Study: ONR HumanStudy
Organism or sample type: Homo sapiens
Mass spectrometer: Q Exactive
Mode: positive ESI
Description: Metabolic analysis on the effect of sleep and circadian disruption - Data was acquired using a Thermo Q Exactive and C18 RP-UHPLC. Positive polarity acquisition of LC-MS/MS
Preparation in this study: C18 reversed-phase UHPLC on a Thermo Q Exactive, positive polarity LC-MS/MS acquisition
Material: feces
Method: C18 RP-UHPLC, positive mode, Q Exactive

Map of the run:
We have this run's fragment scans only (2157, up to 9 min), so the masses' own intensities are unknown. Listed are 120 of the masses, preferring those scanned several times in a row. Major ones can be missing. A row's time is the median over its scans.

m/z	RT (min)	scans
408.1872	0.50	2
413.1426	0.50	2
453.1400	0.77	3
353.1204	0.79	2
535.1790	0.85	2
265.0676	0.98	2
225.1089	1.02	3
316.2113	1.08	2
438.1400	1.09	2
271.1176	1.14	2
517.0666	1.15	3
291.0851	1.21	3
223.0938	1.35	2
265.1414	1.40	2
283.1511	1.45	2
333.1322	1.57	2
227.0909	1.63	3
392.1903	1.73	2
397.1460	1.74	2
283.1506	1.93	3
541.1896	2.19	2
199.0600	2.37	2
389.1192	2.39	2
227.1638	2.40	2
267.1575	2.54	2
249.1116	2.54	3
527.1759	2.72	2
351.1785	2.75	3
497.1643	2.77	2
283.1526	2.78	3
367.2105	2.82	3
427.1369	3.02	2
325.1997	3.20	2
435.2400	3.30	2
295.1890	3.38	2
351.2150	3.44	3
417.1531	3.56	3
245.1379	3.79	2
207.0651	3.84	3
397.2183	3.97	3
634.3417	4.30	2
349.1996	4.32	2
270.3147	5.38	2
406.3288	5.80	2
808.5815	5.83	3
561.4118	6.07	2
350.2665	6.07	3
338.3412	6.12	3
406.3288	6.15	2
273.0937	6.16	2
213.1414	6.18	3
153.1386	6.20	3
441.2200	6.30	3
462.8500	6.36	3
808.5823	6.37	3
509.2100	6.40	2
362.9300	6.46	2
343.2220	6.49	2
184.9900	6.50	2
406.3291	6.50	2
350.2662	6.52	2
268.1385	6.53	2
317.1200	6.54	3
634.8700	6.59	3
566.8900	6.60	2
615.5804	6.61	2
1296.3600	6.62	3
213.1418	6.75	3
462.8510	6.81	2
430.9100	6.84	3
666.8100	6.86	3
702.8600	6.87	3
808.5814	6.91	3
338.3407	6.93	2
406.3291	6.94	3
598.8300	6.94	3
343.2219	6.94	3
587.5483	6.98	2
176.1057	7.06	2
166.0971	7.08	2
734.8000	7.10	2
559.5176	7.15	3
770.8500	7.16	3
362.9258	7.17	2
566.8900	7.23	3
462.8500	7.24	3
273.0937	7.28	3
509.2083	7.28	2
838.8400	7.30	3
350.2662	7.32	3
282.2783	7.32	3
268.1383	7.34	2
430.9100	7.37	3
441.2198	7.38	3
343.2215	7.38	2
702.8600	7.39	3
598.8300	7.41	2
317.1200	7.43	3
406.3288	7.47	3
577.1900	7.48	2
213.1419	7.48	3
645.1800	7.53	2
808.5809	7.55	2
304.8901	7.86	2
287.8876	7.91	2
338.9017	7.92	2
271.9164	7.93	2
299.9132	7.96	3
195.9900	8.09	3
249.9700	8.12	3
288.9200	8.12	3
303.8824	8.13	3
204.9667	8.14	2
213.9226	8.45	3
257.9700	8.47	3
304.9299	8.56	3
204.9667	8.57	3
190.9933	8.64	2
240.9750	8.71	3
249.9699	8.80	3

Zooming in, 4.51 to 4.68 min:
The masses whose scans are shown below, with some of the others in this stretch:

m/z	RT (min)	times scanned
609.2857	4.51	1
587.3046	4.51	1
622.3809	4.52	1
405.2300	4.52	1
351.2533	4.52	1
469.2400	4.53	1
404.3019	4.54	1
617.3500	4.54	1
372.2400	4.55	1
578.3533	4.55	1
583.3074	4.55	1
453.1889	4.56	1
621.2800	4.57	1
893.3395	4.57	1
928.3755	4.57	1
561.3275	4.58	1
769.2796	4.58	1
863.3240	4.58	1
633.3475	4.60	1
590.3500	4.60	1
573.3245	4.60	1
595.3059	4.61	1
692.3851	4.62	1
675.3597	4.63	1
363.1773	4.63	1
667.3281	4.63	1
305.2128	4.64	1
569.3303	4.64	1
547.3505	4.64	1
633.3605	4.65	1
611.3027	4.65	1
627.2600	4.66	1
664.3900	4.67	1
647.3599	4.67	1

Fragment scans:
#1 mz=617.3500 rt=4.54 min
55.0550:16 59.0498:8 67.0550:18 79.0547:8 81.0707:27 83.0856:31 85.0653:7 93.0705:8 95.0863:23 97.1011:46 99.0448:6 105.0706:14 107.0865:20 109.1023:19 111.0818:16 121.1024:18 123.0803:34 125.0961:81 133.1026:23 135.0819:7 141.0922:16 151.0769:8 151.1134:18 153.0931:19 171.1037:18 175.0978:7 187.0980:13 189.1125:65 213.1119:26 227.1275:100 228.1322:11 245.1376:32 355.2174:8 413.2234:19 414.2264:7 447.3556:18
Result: Best ion formula, uncertain: C31H53O12+. This ion alone may not settle the call. (p = 0.65).
Assigned peaks: m/z 245.1376 C12H21O5+; m/z 227.1275 C12H19O4+; m/z 213.1119 C11H17O4+; m/z 189.1125 C9H17O4+; m/z 187.0980 C9H15O4+; m/z 175.0978 C8H15O4+; m/z 141.0922 C8H13O2+; m/z 133.1026 C10H13+; m/z 125.0961 C8H13O+; m/z 123.0803 C8H11O+; m/z 121.1024 C9H13+; m/z 111.0818 C7H11O+; m/z 109.1023 C8H13+; m/z 107.0865 C8H11+; m/z 105.0706 C8H9+; m/z 99.0448 C5H7O2+; m/z 97.1011 C7H13+; m/z 95.0863 C7H11+; m/z 93.0705 C7H9+; m/z 85.0653 C5H9O+; m/z 83.0856 C6H11+; m/z 81.0707 C6H9+; m/z 79.0547 C6H7+; m/z 67.0550 C5H7+; m/z 59.0498 C3H7O+; m/z 55.0550 C4H7+

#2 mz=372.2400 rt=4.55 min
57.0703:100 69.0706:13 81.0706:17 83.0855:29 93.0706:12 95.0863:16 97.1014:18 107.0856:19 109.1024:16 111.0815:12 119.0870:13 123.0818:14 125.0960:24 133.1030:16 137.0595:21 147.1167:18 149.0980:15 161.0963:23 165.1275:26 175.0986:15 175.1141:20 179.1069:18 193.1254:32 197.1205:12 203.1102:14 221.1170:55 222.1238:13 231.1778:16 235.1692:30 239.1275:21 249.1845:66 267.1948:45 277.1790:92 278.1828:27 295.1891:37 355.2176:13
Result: Likely formula C19H30O6 ([M+NH4]+, ion C19H34NO6+). This scan alone may not settle the call. (p = 0.85).
Assigned peaks: m/z 295.1891 C17H27O4+ (C2H7NO2 lost); m/z 277.1790 C17H25O3+; m/z 267.1948 C16H27O3+; m/z 249.1845 C16H25O2+; m/z 239.1275 C13H19O4+; m/z 235.1692 C15H23O2+; m/z 179.1069 C11H15O2+; m/z 165.1275 C11H17O+; m/z 161.0963 C11H13O+; m/z 147.1167 C11H15+; m/z 137.0595 C8H9O2+; m/z 125.0960 C8H13O+; m/z 123.0818 C8H11O+; m/z 111.0815 C7H11O+; m/z 109.1024 C8H13+; m/z 107.0856 C8H11+; m/z 97.1014 C7H13+; m/z 95.0863 C7H11+; m/z 93.0706 C7H9+; m/z 83.0855 C6H11+; m/z 81.0706 C6H9+; m/z 69.0706 C5H9+; m/z 57.0703 C4H9+

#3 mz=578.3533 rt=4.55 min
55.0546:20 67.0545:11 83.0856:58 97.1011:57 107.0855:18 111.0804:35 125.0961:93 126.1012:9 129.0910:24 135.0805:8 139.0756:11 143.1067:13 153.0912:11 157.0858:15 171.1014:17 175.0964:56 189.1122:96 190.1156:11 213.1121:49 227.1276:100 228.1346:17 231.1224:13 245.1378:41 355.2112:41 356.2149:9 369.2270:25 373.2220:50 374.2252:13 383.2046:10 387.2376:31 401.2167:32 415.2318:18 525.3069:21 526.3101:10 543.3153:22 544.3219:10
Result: Best ion formula, uncertain: C28H52NO11+.
Assigned peaks: m/z 543.3153 C28H47O10+ (H2O + NH3 lost); m/z 525.3069 C28H45O9+ (2 H2O + NH3 lost); m/z 415.2318 C21H35O8+; m/z 401.2167 C20H33O8+; m/z 387.2376 C20H35O7+; m/z 373.2220 C19H33O7+; m/z 369.2270 C20H33O6+; m/z 355.2112 C19H31O6+; m/z 245.1378 C12H21O5+; m/z 231.1224 C11H19O5+; m/z 227.1276 C12H19O4+; m/z 213.1121 C11H17O4+; m/z 189.1122 C9H17O4+; m/z 175.0964 C8H15O4+; m/z 171.1014 C9H15O3+; m/z 157.0858 C8H13O3+; m/z 153.0912 C9H13O2+; m/z 143.1067 C8H15O2+; m/z 139.0756 C8H11O2+; m/z 135.0805 C9H11O+; m/z 129.0910 C7H13O2+; m/z 125.0961 C8H13O+; m/z 111.0804 C7H11O+; m/z 107.0855 C8H11+; m/z 97.1011 C7H13+; m/z 83.0856 C6H11+; m/z 67.0545 C5H7+; m/z 55.0546 C4H7+

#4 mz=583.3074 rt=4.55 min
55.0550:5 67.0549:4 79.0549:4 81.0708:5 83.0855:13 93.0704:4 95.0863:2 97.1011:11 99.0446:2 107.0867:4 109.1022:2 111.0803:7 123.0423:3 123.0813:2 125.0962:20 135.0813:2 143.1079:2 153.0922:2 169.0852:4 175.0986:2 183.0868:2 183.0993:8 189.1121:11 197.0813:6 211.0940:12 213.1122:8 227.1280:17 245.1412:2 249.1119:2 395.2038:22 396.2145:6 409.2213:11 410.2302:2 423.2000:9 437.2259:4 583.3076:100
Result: Best ion formula, uncertain: C28H48NaO11+. (p = 0.51).
Assigned peaks: m/z 583.3076 C28H48NaO11+ precursor; m/z 423.2000 C20H32NaO8+; m/z 249.1119 C14H17O4+; m/z 227.1280 C12H19O4+; m/z 213.1122 C11H17O4+; m/z 211.0940 C9H16NaO4+; m/z 197.0813 C10H13O4+; m/z 189.1121 C9H17O4+; m/z 183.0993 C8H16NaO3+; m/z 183.0868 C6H15O6+; m/z 169.0852 C9H13O3+; m/z 153.0922 C9H13O2+; m/z 143.1079 C8H15O2+; m/z 135.0813 C9H11O+; m/z 125.0962 C8H13O+; m/z 123.0813 C8H11O+; m/z 123.0423 C5H8NaO2+; m/z 111.0803 C7H11O+; m/z 109.1022 C8H13+; m/z 107.0867 C8H11+; m/z 99.0446 C5H7O2+; m/z 97.1011 C7H13+; m/z 95.0863 C7H11+; m/z 93.0704 C7H9+; m/z 83.0855 C6H11+; m/z 81.0708 C6H9+; m/z 79.0549 C6H7+; m/z 67.0549 C5H7+; m/z 55.0550 C4H7+

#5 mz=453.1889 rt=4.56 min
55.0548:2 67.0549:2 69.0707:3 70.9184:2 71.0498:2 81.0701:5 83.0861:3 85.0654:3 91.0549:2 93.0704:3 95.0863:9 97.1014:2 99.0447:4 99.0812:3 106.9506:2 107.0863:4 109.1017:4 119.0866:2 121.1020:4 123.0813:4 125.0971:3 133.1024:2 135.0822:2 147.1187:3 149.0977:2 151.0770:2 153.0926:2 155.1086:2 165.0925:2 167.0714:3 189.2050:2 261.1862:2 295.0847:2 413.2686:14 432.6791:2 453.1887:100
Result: Best ion formula, uncertain: C24H30NaO7+. This ion alone may not settle the call. (p = 0.89).
Assigned peaks: m/z 453.1887 C24H30NaO7+ precursor; m/z 261.1862 C17H25O2+; m/z 167.0714 C9H11O3+; m/z 133.1024 C10H13+; m/z 125.0971 C8H13O+; m/z 123.0813 C8H11O+; m/z 121.1020 C9H13+; m/z 119.0866 C9H11+; m/z 109.1017 C8H13+; m/z 107.0863 C8H11+; m/z 99.0812 C6H11O+; m/z 99.0447 C5H7O2+; m/z 97.1014 C7H13+; m/z 95.0863 C7H11+; m/z 93.0704 C7H9+; m/z 91.0549 C7H7+; m/z 85.0654 C5H9O+; m/z 83.0861 C6H11+; m/z 81.0701 C6H9+; m/z 71.0498 C4H7O+; m/z 69.0707 C5H9+; m/z 67.0549 C5H7+; m/z 55.0548 C4H7+

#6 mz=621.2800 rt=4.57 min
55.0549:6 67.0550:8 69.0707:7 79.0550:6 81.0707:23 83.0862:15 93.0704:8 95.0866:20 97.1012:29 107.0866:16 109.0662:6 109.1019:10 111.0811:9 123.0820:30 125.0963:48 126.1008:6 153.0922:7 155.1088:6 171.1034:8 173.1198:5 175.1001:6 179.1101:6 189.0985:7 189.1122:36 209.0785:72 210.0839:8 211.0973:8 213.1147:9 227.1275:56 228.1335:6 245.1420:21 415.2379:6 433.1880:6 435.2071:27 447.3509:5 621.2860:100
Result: Low-mass fragments fit 109.1019 C8H13+, 109.0662 C7H9O+, 107.0866 C8H11+, 97.1012 C7H13+, 95.0866 C7H11+, 93.0704 C7H9+, 83.0862 C6H11+, 81.0707 C6H9+, 79.0550 C6H7+, 69.0707 C5H9+, 67.0550 C5H7+, 55.0549 C4H7+.

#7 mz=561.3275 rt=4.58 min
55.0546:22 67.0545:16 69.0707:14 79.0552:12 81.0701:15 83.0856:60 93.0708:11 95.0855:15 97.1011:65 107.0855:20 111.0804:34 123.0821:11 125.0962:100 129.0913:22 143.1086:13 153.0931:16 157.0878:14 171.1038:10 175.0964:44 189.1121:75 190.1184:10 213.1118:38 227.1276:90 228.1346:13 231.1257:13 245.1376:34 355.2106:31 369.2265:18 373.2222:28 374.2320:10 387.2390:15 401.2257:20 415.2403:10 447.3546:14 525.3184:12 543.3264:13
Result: Best ion formula, uncertain: C28H49O11+.
Assigned peaks: m/z 387.2390 C20H35O7+; m/z 373.2222 C19H33O7+; m/z 369.2265 C20H33O6+; m/z 355.2106 C19H31O6+; m/z 245.1376 C12H21O5+; m/z 227.1276 C12H19O4+; m/z 213.1118 C11H17O4+; m/z 189.1121 C9H17O4+; m/z 175.0964 C8H15O4+; m/z 129.0913 C7H13O2+; m/z 125.0962 C8H13O+; m/z 111.0804 C7H11O+; m/z 107.0855 C8H11+; m/z 97.1011 C7H13+; m/z 95.0855 C7H11+; m/z 93.0708 C7H9+; m/z 83.0856 C6H11+; m/z 81.0701 C6H9+; m/z 79.0552 C6H7+; m/z 69.0707 C5H9+; m/z 67.0545 C5H7+; m/z 55.0546 C4H7+

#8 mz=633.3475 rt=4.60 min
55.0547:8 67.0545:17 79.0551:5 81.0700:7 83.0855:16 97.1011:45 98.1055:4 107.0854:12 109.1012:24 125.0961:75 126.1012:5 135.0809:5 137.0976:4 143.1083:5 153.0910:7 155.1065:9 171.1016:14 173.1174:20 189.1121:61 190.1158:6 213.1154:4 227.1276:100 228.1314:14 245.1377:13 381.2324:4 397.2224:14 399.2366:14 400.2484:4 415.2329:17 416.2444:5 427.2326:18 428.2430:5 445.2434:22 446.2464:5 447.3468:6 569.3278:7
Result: Best ion formula, uncertain: C31H53O13+. This ion alone may not settle the call. (p = 0.60).
Assigned peaks: m/z 569.3278 C30H49O10+ (CH2O2 + H2O lost); m/z 447.3468 C28H47O4+; m/z 445.2434 C22H37O9+; m/z 427.2326 C22H35O8+; m/z 415.2329 C21H35O8+; m/z 399.2366 C21H35O7+; m/z 397.2224 C21H33O7+; m/z 245.1377 C12H21O5+; m/z 227.1276 C12H19O4+; m/z 189.1121 C9H17O4+; m/z 173.1174 C9H17O3+; m/z 171.1016 C9H15O3+; m/z 155.1065 C9H15O2+; m/z 153.0910 C9H13O2+; m/z 135.0809 C9H11O+; m/z 125.0961 C8H13O+; m/z 109.1012 C8H13+; m/z 107.0854 C8H11+; m/z 97.1011 C7H13+; m/z 83.0855 C6H11+; m/z 81.0700 C6H9+; m/z 79.0551 C6H7+; m/z 67.0545 C5H7+; m/z 55.0547 C4H7+

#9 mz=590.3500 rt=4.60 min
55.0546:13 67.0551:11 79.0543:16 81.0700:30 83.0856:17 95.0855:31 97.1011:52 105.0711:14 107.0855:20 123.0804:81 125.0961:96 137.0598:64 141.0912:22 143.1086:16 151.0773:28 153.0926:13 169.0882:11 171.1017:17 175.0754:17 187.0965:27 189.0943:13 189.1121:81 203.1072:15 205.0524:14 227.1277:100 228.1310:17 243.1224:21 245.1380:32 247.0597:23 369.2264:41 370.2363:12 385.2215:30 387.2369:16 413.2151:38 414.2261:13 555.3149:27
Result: Best ion formula, uncertain: C29H52NO11+. (p = 0.67).
Assigned peaks: m/z 555.3149 C29H47O10+ (H2O + NH3 lost); m/z 413.2151 C21H33O8+; m/z 387.2369 C20H35O7+; m/z 385.2215 C20H33O7+; m/z 369.2264 C20H33O6+; m/z 247.0597 C13H11O5+; m/z 245.1380 C12H21O5+; m/z 243.1224 C12H19O5+; m/z 227.1277 C12H19O4+; m/z 203.1072 C13H15O2+; m/z 189.1121 C9H17O4+; m/z 187.0965 C9H15O4+; m/z 175.0754 C11H11O2+; m/z 171.1017 C9H15O3+; m/z 141.0912 C8H13O2+; m/z 137.0598 C8H9O2+; m/z 125.0961 C8H13O+; m/z 123.0804 C8H11O+; m/z 107.0855 C8H11+; m/z 105.0711 C8H9+; m/z 97.1011 C7H13+; m/z 95.0855 C7H11+; m/z 83.0856 C6H11+; m/z 81.0700 C6H9+; m/z 79.0543 C6H7+; m/z 67.0551 C5H7+; m/z 55.0546 C4H7+

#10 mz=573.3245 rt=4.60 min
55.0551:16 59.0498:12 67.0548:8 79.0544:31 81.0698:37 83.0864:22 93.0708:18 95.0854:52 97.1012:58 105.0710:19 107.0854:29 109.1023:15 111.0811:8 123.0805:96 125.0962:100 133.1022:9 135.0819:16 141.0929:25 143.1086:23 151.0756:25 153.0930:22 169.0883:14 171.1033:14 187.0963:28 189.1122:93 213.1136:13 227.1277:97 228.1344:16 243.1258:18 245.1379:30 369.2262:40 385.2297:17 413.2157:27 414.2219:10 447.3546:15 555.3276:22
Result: Low-mass fragments fit 133.1022 C10H13+, 109.1023 C8H13+, 107.0854 C8H11+, 97.1012 C7H13+, 95.0854 C7H11+, 93.0708 C7H9+, 83.0864 C6H11+, 81.0698 C6H9+, 79.0544 C6H7+, 67.0548 C5H7+, 59.0498 C3H7O+, 55.0551 C4H7+. Formula candidates: C29H49O11+ 0.14.

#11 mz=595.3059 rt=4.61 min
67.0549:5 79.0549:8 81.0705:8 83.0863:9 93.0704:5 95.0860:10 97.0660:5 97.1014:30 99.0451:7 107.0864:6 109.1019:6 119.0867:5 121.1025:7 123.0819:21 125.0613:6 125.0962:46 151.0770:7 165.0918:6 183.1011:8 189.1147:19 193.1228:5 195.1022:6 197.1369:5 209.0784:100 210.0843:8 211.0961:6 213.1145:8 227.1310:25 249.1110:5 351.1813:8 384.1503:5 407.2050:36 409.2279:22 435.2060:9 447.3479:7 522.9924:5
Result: Best ion formula, uncertain: C29H48NaO11+.
Assigned peaks: m/z 351.1813 C19H27O6+; m/z 211.0961 C11H15O4+; m/z 209.0784 C9H14NaO4+; m/z 195.1022 C11H15O3+; m/z 193.1228 C12H17O2+; m/z 183.1011 C10H15O3+; m/z 165.0918 C10H13O2+; m/z 125.0962 C8H13O+; m/z 121.1025 C9H13+; m/z 119.0867 C9H11+; m/z 109.1019 C8H13+; m/z 107.0864 C8H11+; m/z 99.0451 C5H7O2+; m/z 97.1014 C7H13+; m/z 97.0660 C6H9O+; m/z 95.0860 C7H11+; m/z 93.0704 C7H9+; m/z 83.0863 C6H11+; m/z 81.0705 C6H9+; m/z 79.0549 C6H7+; m/z 67.0549 C5H7+

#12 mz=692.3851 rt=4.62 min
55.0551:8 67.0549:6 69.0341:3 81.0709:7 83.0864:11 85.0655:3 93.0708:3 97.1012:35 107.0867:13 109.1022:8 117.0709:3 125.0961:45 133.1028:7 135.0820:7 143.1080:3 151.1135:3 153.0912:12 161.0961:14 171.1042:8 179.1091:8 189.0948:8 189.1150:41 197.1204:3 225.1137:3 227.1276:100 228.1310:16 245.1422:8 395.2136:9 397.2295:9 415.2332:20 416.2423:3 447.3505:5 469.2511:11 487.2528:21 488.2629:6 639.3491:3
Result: Best ion formula, uncertain: C33H58NO14+. This scan alone may not settle the call. (p = 0.80).
Assigned peaks: m/z 487.2528 C24H39O10+; m/z 415.2332 C21H35O8+; m/z 227.1276 C12H19O4+; m/z 161.0961 C11H13O+; m/z 153.0912 C9H13O2+; m/z 125.0961 C8H13O+; m/z 109.1022 C8H13+; m/z 107.0867 C8H11+; m/z 97.1012 C7H13+; m/z 83.0864 C6H11+; m/z 81.0709 C6H9+; m/z 67.0549 C5H7+; m/z 55.0551 C4H7+

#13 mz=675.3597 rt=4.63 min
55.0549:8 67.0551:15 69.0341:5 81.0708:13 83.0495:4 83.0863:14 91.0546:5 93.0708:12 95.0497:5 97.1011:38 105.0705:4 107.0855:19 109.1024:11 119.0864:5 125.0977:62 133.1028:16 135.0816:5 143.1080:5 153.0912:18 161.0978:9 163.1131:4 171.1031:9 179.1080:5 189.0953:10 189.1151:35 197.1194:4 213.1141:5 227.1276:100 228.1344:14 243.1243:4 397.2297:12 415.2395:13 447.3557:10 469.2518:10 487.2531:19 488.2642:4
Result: Best ion formula, uncertain: C33H55O14+. This ion alone may not settle the call. (p = 0.72).
Assigned peaks: m/z 487.2531 C24H39O10+; m/z 227.1276 C12H19O4+; m/z 179.1080 C11H15O2+; m/z 153.0912 C9H13O2+; m/z 143.1080 C8H15O2+; m/z 135.0816 C9H11O+; m/z 119.0864 C9H11+; m/z 109.1024 C8H13+; m/z 107.0855 C8H11+; m/z 105.0705 C8H9+; m/z 97.1011 C7H13+; m/z 95.0497 C6H7O+; m/z 93.0708 C7H9+; m/z 91.0546 C7H7+; m/z 83.0863 C6H11+; m/z 83.0495 C5H7O+; m/z 81.0708 C6H9+; m/z 69.0341 C4H5O+; m/z 67.0551 C5H7+; m/z 55.0549 C4H7+

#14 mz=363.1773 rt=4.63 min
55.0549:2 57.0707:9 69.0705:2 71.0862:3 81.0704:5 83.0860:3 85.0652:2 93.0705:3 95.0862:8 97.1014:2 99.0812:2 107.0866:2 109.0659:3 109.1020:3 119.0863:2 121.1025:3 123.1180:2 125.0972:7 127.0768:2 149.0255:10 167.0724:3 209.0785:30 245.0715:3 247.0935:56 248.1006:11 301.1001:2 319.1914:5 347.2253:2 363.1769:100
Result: Best ion formula, uncertain: C18H28NaO6+. (p = 0.61).
Assigned peaks: m/z 363.1769 C18H28NaO6+ precursor; m/z 247.0935 C12H16NaO4+; m/z 209.0785 C9H14NaO4+; m/z 125.0972 C8H13O+; m/z 121.1025 C9H13+; m/z 119.0863 C9H11+; m/z 109.1020 C8H13+; m/z 109.0659 C7H9O+; m/z 107.0866 C8H11+; m/z 99.0812 C6H11O+; m/z 95.0862 C7H11+; m/z 93.0705 C7H9+; m/z 85.0652 C5H9O+; m/z 83.0860 C6H11+; m/z 81.0704 C6H9+; m/z 71.0862 C5H11+; m/z 57.0707 C4H9+

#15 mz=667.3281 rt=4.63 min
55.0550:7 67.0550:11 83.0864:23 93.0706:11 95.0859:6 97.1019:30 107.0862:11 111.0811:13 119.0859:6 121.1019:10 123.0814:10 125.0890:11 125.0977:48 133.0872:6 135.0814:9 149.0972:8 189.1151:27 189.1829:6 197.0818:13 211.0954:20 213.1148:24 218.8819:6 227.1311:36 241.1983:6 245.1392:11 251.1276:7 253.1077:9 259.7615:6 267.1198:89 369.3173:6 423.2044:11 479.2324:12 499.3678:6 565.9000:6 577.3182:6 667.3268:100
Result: Best ion formula, uncertain: C32H52NaO13+. This ion alone may not settle the call. (p = 0.72).
Assigned peaks: m/z 667.3268 C32H52NaO13+ precursor; m/z 423.2044 C22H31O8+; m/z 369.3173 C26H41O+; m/z 267.1198 C12H20NaO5+; m/z 253.1077 C13H17O5+; m/z 251.1276 C14H19O4+; m/z 245.1392 C12H21O5+; m/z 197.0818 C10H13O4+; m/z 149.0972 C10H13O+; m/z 135.0814 C9H11O+; m/z 133.0872 C6H13O3+; m/z 123.0814 C8H11O+; m/z 121.1019 C9H13+; m/z 119.0859 C9H11+; m/z 111.0811 C7H11O+; m/z 107.0862 C8H11+; m/z 97.1019 C7H13+; m/z 95.0859 C7H11+; m/z 93.0706 C7H9+; m/z 83.0864 C6H11+; m/z 67.0550 C5H7+; m/z 55.0550 C4H7+

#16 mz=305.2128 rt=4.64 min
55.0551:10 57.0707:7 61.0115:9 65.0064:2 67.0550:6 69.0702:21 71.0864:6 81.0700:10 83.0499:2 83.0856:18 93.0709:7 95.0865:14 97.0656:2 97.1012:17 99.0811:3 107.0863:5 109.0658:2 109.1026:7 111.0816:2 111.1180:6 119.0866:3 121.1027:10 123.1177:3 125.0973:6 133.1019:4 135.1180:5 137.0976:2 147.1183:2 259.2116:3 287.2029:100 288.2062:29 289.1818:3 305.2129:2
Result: Likely formula C16H32O3S ([M+H]+, ion C16H33O3S+). (p = 0.95).
Assigned peaks: m/z 305.2129 C16H33O3S+ precursor; m/z 287.2029 C16H31O2S+ (H2O lost); m/z 135.1180 C10H15+; m/z 125.0973 C8H13O+; m/z 111.1180 C8H15+; m/z 107.0863 C8H11+; m/z 97.1012 C7H13+; m/z 95.0865 C7H11+; m/z 93.0709 C7H9+; m/z 83.0856 C6H11+; m/z 81.0700 C6H9+; m/z 71.0864 C5H11+; m/z 69.0702 C5H9+; m/z 67.0550 C5H7+; m/z 61.0115 C2H5S+; m/z 57.0707 C4H9+; m/z 55.0551 C4H7+

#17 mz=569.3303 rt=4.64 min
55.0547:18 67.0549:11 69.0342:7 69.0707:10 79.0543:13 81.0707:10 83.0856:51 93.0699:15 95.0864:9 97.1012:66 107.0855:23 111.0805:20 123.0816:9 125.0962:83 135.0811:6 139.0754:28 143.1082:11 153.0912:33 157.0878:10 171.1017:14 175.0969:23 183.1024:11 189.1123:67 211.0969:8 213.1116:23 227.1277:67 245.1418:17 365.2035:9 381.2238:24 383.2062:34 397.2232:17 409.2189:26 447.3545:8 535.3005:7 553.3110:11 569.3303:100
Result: Best ion formula, uncertain: C28H50NaO10+.
Assigned peaks: m/z 569.3303 C28H50NaO10+ precursor; m/z 409.2189 C20H34NaO7+; m/z 397.2232 C21H33O7+; m/z 227.1277 C12H19O4+; m/z 213.1116 C11H17O4+; m/z 211.0969 C11H15O4+; m/z 189.1123 C9H17O4+; m/z 183.1024 C10H15O3+; m/z 175.0969 C8H15O4+; m/z 171.1017 C9H15O3+; m/z 153.0912 C9H13O2+; m/z 139.0754 C8H11O2+; m/z 135.0811 C9H11O+; m/z 125.0962 C8H13O+; m/z 123.0816 C8H11O+; m/z 111.0805 C7H11O+; m/z 107.0855 C8H11+; m/z 97.1012 C7H13+; m/z 95.0864 C7H11+; m/z 93.0699 C7H9+; m/z 83.0856 C6H11+; m/z 81.0707 C6H9+; m/z 79.0543 C6H7+; m/z 69.0707 C5H9+; m/z 69.0342 C4H5O+; m/z 67.0549 C5H7+; m/z 55.0547 C4H7+

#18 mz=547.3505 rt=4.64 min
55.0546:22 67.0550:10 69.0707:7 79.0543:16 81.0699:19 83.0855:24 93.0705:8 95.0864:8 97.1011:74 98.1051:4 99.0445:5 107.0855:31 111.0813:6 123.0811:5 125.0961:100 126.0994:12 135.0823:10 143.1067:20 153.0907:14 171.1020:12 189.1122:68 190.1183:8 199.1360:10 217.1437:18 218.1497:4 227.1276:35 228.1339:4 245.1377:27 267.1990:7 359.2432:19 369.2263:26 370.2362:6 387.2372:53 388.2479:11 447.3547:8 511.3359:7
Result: Likely formula C28H50O10 ([M+H]+, ion C28H51O10+). (p = 0.84).
Assigned peaks: m/z 387.2372 C20H35O7+; m/z 369.2263 C20H33O6+; m/z 359.2432 C19H35O6+; m/z 245.1377 C12H21O5+; m/z 227.1276 C12H19O4+; m/z 217.1437 C11H21O4+; m/z 189.1122 C9H17O4+; m/z 171.1020 C9H15O3+; m/z 153.0907 C9H13O2+; m/z 143.1067 C8H15O2+; m/z 125.0961 C8H13O+; m/z 123.0811 C8H11O+; m/z 111.0813 C7H11O+; m/z 107.0855 C8H11+; m/z 99.0445 C5H7O2+; m/z 97.1011 C7H13+; m/z 95.0864 C7H11+; m/z 93.0705 C7H9+; m/z 83.0855 C6H11+; m/z 81.0699 C6H9+; m/z 79.0543 C6H7+; m/z 69.0707 C5H9+; m/z 67.0550 C5H7+; m/z 55.0546 C4H7+

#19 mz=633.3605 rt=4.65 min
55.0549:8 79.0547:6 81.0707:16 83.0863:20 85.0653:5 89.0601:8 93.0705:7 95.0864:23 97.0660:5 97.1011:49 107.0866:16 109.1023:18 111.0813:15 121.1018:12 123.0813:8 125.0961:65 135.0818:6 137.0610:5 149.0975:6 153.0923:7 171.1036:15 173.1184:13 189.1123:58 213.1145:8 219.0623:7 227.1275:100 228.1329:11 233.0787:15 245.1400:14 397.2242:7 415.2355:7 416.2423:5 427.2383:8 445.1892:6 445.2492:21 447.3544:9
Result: Low-mass fragments fit 153.0923 C9H13O2+, 123.0813 C8H11O+, 121.1018 C9H13+, 111.0813 C7H11O+, 109.1023 C8H13+, 107.0866 C8H11+, 97.1011 C7H13+, 95.0864 C7H11+, 93.0705 C7H9+, 89.0601 C4H9O2+, 83.0863 C6H11+, 81.0707 C6H9+, 79.0547 C6H7+, 55.0549 C4H7+.

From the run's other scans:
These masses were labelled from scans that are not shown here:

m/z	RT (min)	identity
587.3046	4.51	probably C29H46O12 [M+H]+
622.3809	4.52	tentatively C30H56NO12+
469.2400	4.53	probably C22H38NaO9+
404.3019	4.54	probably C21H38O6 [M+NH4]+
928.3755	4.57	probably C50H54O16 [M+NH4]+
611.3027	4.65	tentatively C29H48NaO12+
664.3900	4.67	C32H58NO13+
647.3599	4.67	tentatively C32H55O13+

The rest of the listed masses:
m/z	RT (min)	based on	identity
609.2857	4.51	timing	probably [M+Na]+ of the molecule that gives 587.3046 (C29H46O12)
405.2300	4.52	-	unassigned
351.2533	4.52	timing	probably [M+H-2H2O]+ of the molecule that gives 404.3019 (C21H38O6)
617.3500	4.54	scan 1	tentatively C31H53O12+
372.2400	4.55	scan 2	probably C19H30O6 [M+NH4]+
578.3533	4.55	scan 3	tentatively C28H52NO11+
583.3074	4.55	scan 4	tentatively C28H48NaO11+
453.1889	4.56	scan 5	tentatively C24H30NaO7+
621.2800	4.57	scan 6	unassigned
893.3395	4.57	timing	probably [M+H-H2O]+ of the molecule that gives 928.3755 (C50H54O16)
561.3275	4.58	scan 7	tentatively C28H49O11+
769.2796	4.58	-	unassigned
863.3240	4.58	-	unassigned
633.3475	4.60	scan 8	tentatively C31H53O13+
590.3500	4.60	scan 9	tentatively C29H52NO11+
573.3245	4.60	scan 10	unassigned
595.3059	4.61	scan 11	tentatively C29H48NaO11+
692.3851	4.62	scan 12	tentatively C33H58NO14+
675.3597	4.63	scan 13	tentatively C33H55O14+
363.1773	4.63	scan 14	tentatively C18H28NaO6+
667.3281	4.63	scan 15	tentatively C32H52NaO13+
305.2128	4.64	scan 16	probably C16H32O3S [M+H]+
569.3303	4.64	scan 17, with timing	probably [M+Na]+ of the molecule that gives 547.3505 (C28H50O10)
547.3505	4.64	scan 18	probably C28H50O10 [M+H]+
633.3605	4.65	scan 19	unassigned
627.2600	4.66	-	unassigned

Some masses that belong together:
- At 4.51 min, 2 masses probably come from one molecule, C29H46O12: 587.3046 [M+H]+ and 609.2857 [M+Na]+.
- At 4.54 min, 2 masses probably come from one molecule, C21H38O6: 404.3019 [M+NH4]+ and 351.2533 [M+H-2H2O]+.
- At 4.57 min, 2 masses probably come from one molecule, C50H54O16: 928.3755 [M+NH4]+ and 893.3395 [M+H-H2O]+.
- At 4.64 min, 2 masses probably come from one molecule, C28H50O10: 547.3505 [M+H]+ and 569.3303 [M+Na]+.